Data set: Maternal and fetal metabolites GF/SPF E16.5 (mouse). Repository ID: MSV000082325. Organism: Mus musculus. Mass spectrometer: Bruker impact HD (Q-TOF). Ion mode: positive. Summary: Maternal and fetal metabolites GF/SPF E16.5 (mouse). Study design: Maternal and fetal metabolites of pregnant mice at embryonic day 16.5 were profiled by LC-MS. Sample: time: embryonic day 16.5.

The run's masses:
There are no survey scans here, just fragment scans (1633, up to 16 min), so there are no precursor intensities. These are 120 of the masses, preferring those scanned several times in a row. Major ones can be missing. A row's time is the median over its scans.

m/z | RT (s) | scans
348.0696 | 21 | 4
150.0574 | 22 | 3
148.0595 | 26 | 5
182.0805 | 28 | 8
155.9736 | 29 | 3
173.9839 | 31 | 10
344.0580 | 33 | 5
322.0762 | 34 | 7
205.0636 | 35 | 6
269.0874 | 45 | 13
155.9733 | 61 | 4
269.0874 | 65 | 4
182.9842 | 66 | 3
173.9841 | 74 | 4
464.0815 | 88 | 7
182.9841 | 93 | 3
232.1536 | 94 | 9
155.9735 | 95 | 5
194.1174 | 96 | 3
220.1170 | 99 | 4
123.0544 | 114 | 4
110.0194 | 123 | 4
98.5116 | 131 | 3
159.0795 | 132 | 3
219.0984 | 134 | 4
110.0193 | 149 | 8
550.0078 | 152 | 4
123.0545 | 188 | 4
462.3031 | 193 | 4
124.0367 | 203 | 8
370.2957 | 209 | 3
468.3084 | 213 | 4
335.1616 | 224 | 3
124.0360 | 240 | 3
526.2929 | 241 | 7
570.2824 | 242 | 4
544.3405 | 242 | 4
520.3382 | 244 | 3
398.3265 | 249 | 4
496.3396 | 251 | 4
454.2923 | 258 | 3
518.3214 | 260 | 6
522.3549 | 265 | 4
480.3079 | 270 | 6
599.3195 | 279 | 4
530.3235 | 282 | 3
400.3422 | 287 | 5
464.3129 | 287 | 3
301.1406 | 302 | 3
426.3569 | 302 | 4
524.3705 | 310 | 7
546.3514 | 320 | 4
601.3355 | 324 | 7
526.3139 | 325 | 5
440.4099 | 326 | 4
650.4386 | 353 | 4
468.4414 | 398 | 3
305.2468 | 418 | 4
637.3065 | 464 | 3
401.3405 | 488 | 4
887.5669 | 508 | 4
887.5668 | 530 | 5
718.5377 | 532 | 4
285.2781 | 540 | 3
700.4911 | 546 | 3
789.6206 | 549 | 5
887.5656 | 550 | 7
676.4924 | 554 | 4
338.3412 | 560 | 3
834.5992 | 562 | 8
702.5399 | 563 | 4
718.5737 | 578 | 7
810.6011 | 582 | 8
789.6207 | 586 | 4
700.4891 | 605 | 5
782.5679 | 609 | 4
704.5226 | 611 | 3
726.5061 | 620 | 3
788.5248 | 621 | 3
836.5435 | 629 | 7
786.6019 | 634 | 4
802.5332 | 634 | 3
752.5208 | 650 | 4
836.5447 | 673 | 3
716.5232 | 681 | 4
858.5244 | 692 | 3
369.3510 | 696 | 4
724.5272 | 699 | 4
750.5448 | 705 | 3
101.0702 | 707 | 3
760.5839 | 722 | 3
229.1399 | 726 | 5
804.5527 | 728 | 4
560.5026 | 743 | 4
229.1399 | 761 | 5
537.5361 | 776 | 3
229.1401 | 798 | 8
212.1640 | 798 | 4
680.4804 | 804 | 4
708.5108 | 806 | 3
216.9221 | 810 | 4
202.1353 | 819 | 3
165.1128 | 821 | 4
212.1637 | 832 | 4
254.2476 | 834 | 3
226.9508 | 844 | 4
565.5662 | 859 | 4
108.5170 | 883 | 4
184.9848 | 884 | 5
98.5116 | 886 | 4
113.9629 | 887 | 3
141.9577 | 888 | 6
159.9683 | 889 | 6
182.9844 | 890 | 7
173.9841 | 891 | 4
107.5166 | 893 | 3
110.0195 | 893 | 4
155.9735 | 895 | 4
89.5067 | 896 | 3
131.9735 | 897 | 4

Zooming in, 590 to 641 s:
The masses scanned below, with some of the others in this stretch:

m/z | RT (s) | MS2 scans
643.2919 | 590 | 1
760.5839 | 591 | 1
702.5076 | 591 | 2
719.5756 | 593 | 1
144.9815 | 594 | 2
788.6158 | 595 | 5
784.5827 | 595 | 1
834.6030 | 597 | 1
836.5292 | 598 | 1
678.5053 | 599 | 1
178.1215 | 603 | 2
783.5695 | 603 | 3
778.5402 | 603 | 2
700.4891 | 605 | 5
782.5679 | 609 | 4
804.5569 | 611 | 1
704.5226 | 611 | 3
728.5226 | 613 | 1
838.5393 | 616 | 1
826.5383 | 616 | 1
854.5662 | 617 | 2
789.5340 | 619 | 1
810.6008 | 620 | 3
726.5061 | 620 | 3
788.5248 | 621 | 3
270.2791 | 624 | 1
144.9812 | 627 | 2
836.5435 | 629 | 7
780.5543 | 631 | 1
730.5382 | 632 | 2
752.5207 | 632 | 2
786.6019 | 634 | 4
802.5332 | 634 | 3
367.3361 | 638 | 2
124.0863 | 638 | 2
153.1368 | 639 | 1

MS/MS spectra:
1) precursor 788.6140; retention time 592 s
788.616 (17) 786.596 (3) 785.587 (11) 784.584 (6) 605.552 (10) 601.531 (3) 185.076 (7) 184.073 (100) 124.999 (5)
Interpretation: Ion C44H87NO8P+, likely [M+H]+ of C44H86NO8P; structure open. Class: Glycerophospholipids.
Assigned peaks:
124.999 C2H6O4P+
184.073 C5H15NO4P+
788.616 C44H87NO8P+ precursor

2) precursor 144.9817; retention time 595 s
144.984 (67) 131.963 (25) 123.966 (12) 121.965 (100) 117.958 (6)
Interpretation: Reads as inorganic or metal-containing ion.

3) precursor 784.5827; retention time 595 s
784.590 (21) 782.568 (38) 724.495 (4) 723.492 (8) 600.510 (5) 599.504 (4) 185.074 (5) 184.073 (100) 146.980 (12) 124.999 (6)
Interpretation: Ion C44H83NO8P+, likely [M+H]+ of C44H82NO8P; structure open.
Assigned peaks:
124.999 C2H6O4P+
184.073 C5H15NO4P+
784.590 C44H83NO8P+ precursor

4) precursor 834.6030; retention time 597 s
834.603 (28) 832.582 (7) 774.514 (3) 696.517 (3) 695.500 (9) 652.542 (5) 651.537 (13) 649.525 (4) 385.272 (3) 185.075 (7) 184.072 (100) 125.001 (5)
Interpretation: Level 3: PC 40:6 | C48H84NO8P | [M+H]+. Sum composition; the individual chains are not resolved.
Assigned peaks:
184.072 C5H15NO4P+
695.500 C40H72O7P+
834.603 C48H85NO8P+ precursor

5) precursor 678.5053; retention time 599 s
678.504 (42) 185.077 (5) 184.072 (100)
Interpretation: Fragments are those of a phosphatidylcholine. Mass fits PC 28:0, C36H72NO8P, as [M+H]+. Sum composition; the individual chains are not resolved.
Assigned peaks:
184.072 C5H15NO4P+
678.504 C36H73NO8P+ precursor

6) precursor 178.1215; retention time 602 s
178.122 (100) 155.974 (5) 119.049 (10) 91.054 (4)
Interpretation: Tentative composition C11H16NO+. This scan alone may not settle the call.
Assigned peaks:
91.054 C7H7+ (C4H9NO lost)
119.049 C8H7O+ (C3H9N lost)
178.122 C11H16NO+ precursor

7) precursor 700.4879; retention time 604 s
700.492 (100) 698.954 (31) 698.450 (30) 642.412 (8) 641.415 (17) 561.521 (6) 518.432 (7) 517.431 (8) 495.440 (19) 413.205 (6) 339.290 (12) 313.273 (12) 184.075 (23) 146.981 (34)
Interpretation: Neutral losses: C3H9N to 641.415. Formula: undetermined. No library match.

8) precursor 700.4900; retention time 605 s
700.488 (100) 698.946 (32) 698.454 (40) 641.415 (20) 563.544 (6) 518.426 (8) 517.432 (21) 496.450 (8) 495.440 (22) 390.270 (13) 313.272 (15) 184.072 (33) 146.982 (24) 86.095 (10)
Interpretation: Tentative composition C36H72NNaO8P+. Class: Glycerophospholipids.
Assigned peaks:
86.095 C5H12N+
146.982 C2H5NaO4P+
313.272 C19H37O3+
495.440 C31H59O4+
496.450 C34H58NO+
641.415 C33H63NaO8P+ (C3H9N lost)
700.488 C36H72NNaO8P+ precursor

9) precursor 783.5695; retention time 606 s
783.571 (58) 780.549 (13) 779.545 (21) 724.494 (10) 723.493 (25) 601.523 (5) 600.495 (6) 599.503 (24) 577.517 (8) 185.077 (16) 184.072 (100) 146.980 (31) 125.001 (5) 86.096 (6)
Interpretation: The ion is C42H82NNaO8P+. Class: Glycerophospholipids. What was isolated is the M+1 isotope of that ion.

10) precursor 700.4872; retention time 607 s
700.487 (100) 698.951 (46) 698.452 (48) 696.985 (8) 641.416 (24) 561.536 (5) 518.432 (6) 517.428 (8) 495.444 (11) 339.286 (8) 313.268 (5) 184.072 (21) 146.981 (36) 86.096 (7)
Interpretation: Tentative composition C36H72NNaO8P+. This scan alone may not settle the call.

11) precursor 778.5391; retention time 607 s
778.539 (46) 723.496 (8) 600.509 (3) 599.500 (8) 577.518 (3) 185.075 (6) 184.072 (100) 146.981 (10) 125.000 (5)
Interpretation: Ion C44H77NO8P+, likely [M+H]+ of C44H76NO8P; structure open. Class: Glycerophospholipids.
Assigned peaks:
125.000 C2H6O4P+
184.072 C5H15NO4P+
599.500 C39H67O4+
778.539 C44H77NO8P+ precursor

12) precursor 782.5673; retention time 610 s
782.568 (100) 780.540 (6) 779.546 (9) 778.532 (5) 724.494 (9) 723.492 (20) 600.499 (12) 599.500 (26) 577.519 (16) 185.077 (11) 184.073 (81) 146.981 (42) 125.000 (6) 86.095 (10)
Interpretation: The ion is C42H82NNaO8P+. Class: Glycerophospholipids.
Assigned peaks:
86.095 C5H12N+
146.981 C2H5NaO4P+
723.492 C39H73NaO8P+ (C3H9N lost)
782.568 C42H82NNaO8P+ precursor

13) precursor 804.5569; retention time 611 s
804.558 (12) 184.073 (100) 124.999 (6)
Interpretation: PC 38:7, C46H78NO8P, [M+H]+; phosphatidylcholine by its class-specific fragments. Sum composition; the individual chains are not resolved.
Assigned peaks:
124.999 C2H6O4P+
184.073 C5H15NO4P+
804.558 C46H79NO8P+ precursor

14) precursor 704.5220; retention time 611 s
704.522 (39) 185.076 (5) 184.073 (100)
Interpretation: [M+H]+ of PC 30:1, C38H74NO8P (rule-based lipid annotation).
Assigned peaks:
184.073 C5H15NO4P+

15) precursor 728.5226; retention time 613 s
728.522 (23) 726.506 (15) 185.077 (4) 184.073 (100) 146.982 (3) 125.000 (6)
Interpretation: Ion C40H75NO8P+, likely [M+H]+ of C40H74NO8P; structure open. Class: Glycerophospholipids.
Assigned peaks:
125.000 C2H6O4P+
184.073 C5H15NO4P+
728.522 C40H75NO8P+ precursor

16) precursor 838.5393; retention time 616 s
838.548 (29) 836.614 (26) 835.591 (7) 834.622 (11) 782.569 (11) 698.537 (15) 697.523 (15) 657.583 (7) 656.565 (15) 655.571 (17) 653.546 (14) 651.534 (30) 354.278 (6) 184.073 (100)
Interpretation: Precursor ion composition C49H77NO8P+; no structure assigned.
Assigned peaks:
184.073 C5H15NO4P+
354.278 C24H36NO+
651.534 C43H71O4+
653.546 C43H73O4+

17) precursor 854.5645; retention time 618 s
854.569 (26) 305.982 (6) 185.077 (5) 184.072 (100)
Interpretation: [M+H]+ of PC 42:10, C50H80NO8P.
Assigned peaks:
184.072 C5H15NO4P+
854.569 C50H81NO8P+ precursor

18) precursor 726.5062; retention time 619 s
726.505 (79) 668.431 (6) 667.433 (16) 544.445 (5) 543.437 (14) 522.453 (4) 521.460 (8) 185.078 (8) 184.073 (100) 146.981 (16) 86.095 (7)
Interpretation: Tentative composition C40H73NO8P+. This spectrum alone may not be enough to confirm it.
Assigned peaks:
184.073 C5H15NO4P+
543.437 C35H59O4+
544.445 C31H63NO4P+
667.433 C37H64O8P+ (C3H9N lost)
726.505 C40H73NO8P+ precursor

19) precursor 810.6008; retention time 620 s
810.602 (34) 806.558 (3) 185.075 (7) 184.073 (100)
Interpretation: PC 38:4, C46H84NO8P, [M+H]+; phosphatidylcholine by its class-specific fragments. Sum composition; the individual chains are not resolved.
Assigned peaks:
184.073 C5H15NO4P+
810.602 C46H85NO8P+ precursor

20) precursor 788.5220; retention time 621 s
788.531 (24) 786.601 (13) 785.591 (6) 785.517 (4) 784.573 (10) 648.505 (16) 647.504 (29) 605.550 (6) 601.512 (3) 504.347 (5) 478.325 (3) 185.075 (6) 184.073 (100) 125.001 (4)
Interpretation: The ion is C45H75NO8P+. Class: Glycerophospholipids.
Assigned peaks:
184.073 C5H15NO4P+
504.347 C33H46NO3+
647.504 C43H67O4+

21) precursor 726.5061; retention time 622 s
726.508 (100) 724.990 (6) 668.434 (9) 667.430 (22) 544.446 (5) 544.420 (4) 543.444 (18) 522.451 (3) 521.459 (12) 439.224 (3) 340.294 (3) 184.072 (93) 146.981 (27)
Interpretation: Tentative composition C40H73NO8P+. This spectrum alone may not be enough to confirm it.
Assigned peaks:
184.072 C5H15NO4P+
521.459 C36H59NO+•
543.444 C38H57NO+•
667.430 C37H64O8P+ (C3H9N lost)
726.508 C40H73NO8P+ precursor

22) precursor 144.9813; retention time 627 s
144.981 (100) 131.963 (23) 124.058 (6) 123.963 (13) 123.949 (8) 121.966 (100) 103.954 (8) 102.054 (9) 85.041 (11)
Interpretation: Reads as inorganic or metal-containing ion.

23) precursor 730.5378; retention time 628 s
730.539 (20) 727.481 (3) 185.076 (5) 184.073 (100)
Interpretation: PC 32:2, C40H76NO8P, [M+H]+; phosphatidylcholine by its class-specific fragments.
Assigned peaks:
184.073 C5H15NO4P+
730.539 C40H77NO8P+ precursor

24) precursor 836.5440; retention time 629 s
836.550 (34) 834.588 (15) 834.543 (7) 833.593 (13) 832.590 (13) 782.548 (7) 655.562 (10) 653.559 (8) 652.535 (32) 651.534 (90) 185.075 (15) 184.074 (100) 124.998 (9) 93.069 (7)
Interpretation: The ion is C46H79NO10P+.

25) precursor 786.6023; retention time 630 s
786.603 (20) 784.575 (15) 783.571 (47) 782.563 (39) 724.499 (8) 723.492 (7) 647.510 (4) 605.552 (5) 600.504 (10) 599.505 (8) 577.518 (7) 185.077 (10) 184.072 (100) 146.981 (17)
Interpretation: The ion is C44H85NO8P+.

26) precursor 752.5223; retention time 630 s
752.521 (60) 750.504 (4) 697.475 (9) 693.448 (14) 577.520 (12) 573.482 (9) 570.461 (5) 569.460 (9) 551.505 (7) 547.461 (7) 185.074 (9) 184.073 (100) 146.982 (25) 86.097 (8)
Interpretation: Appears at about the same time as scan 23, and together they fit one molecule, C40H76NO8P, as [M+H]+ there and [M+Na]+ here. So this ion is probably C40H76NNaO8P+.
Assigned peaks:
86.097 C5H12N+
146.982 C2H5NaO4P+
752.521 C40H76NNaO8P+ precursor

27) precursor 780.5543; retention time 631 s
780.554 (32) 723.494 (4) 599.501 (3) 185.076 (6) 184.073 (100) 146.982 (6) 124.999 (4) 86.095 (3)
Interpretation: Ion C44H79NO8P+, likely [M+H]+ of C44H78NO8P; structure open. Class: Glycerophospholipids.
Assigned peaks:
184.073 C5H15NO4P+
780.554 C44H79NO8P+ precursor

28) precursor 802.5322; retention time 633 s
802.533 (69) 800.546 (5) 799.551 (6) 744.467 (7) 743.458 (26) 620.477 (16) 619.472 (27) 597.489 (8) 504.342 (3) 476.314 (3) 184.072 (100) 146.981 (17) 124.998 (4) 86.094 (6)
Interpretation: Elutes with scan 27, and the two masses fit one molecule, C44H78NO8P, as [M+H]+ there and [M+Na]+ here. So this ion is probably C44H78NNaO8P+.
Assigned peaks:
146.981 C2H5NaO4P+
619.472 C41H63O4+
743.458 C41H69NaO8P+ (C3H9N lost)
802.533 C44H78NNaO8P+ precursor

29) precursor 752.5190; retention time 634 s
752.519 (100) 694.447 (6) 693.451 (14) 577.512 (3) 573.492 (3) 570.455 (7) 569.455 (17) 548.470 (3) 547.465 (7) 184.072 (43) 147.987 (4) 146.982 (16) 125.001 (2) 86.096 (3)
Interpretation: Elutes with scan 23, and together they fit one molecule, C40H76NO8P, as [M+H]+ there and [M+Na]+ here. So this ion is probably C40H76NNaO8P+.
Assigned peaks:
86.096 C5H12N+
547.465 C33H64NaO4+
577.512 C35H70NaO4+
752.519 C40H76NNaO8P+ precursor

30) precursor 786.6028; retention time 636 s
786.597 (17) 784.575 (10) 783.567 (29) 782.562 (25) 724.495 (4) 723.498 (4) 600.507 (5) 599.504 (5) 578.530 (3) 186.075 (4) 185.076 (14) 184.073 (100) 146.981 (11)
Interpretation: Tentative composition C44H85NO8P+. Class: Glycerophospholipids. This scan alone may not settle the call.
Assigned peaks:
184.073 C5H15NO4P+
600.507 C35H71NO4P+
786.597 C44H85NO8P+ precursor

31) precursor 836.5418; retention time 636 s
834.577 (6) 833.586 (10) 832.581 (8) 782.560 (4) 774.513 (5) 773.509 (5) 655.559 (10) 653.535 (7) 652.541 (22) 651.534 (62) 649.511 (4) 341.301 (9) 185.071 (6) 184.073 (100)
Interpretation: Ion C46H79NO10P+, likely [M+H]+ of C46H78NO10P; structure open. Class: Glycerophospholipids.
Assigned peaks:
184.073 C5H15NO4P+
651.534 C43H71O4+
652.541 C39H75NO4P+
773.509 C45H74O8P+ (CH5NO2 lost)

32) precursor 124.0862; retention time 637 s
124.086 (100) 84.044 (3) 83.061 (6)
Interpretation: The ion is C6H10N3+. This scan alone may not settle the call.

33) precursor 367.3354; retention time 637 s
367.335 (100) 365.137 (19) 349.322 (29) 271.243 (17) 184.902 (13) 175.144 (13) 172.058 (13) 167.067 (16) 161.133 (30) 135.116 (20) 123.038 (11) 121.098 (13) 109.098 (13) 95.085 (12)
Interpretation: Fragments with one fitting formula: 135.116 C10H15+, 95.085 C7H11+. Formula: undetermined. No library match.

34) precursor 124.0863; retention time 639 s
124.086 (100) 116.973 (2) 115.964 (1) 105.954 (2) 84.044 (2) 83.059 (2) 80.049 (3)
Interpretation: The ion is C6H10N3+. This scan alone may not settle the call.

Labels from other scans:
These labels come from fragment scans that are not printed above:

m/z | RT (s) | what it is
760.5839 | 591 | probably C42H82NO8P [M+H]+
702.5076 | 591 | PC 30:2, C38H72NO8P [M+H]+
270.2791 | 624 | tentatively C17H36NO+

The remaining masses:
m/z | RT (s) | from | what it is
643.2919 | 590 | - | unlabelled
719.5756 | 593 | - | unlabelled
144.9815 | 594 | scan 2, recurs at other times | probably an inorganic or metal-containing ion (perhaps background, or a peak's tail)
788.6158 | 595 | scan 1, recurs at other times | probably C44H86NO8P [M+H]+ (perhaps background, or a peak's tail)
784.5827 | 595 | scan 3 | probably C44H82NO8P [M+H]+
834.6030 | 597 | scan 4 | PC 40:6, C48H84NO8P [M+H]+
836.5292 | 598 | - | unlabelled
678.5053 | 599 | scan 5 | PC 28:0, C36H72NO8P [M+H]+
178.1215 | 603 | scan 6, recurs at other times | tentatively C11H16NO+ (perhaps background, or a peak's tail)
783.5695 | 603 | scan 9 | perhaps an isotope peak of C42H82NNaO8P+
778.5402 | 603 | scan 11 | probably C44H76NO8P [M+H]+
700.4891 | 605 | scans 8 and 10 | tentatively C36H72NNaO8P+
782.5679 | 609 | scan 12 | C42H82NNaO8P+
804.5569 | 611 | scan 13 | PC 38:7, C46H78NO8P [M+H]+
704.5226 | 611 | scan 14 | PC 30:1, C38H74NO8P [M+H]+
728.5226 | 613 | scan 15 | probably C40H74NO8P [M+H]+
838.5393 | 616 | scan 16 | C49H77NO8P+
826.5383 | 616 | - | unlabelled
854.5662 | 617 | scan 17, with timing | PC 42:10, C50H80NO8P [M+H]+, though it may just be [M+2Na-H]+ of the molecule that gives 810.6008 (PC 38:4)
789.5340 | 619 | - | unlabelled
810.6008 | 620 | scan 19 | PC 38:4, C46H84NO8P [M+H]+
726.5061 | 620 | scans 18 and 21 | tentatively C40H73NO8P+
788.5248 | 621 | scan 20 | C45H75NO8P+
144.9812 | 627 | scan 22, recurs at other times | probably an inorganic or metal-containing ion (perhaps background, or a peak's tail)
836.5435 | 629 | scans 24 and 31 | probably C46H78NO10P [M+H]+
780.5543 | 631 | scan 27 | probably C44H78NO8P [M+H]+
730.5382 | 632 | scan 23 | PC 32:2, C40H76NO8P [M+H]+
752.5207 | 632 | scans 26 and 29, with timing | probably [M+Na]+ of the molecule that gives 730.5382 (PC 32:2)
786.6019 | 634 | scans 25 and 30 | probably C44H85NO8P+
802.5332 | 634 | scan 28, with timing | probably [M+Na]+ of the molecule that gives 780.5543 (C44H78NO8P)
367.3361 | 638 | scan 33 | unlabelled
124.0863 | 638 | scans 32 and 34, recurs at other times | probably C6H10N3+ (perhaps background, or a peak's tail)
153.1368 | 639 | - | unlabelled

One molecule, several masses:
- At 631 s, 2 masses probably come from one molecule, C44H78NO8P: 780.5543 [M+H]+ and 802.5332 [M+Na]+.
- At 632 s, 2 masses probably come from one molecule, PC 32:2 (C40H76NO8P): 730.5382 [M+H]+ and 752.5207 [M+Na]+.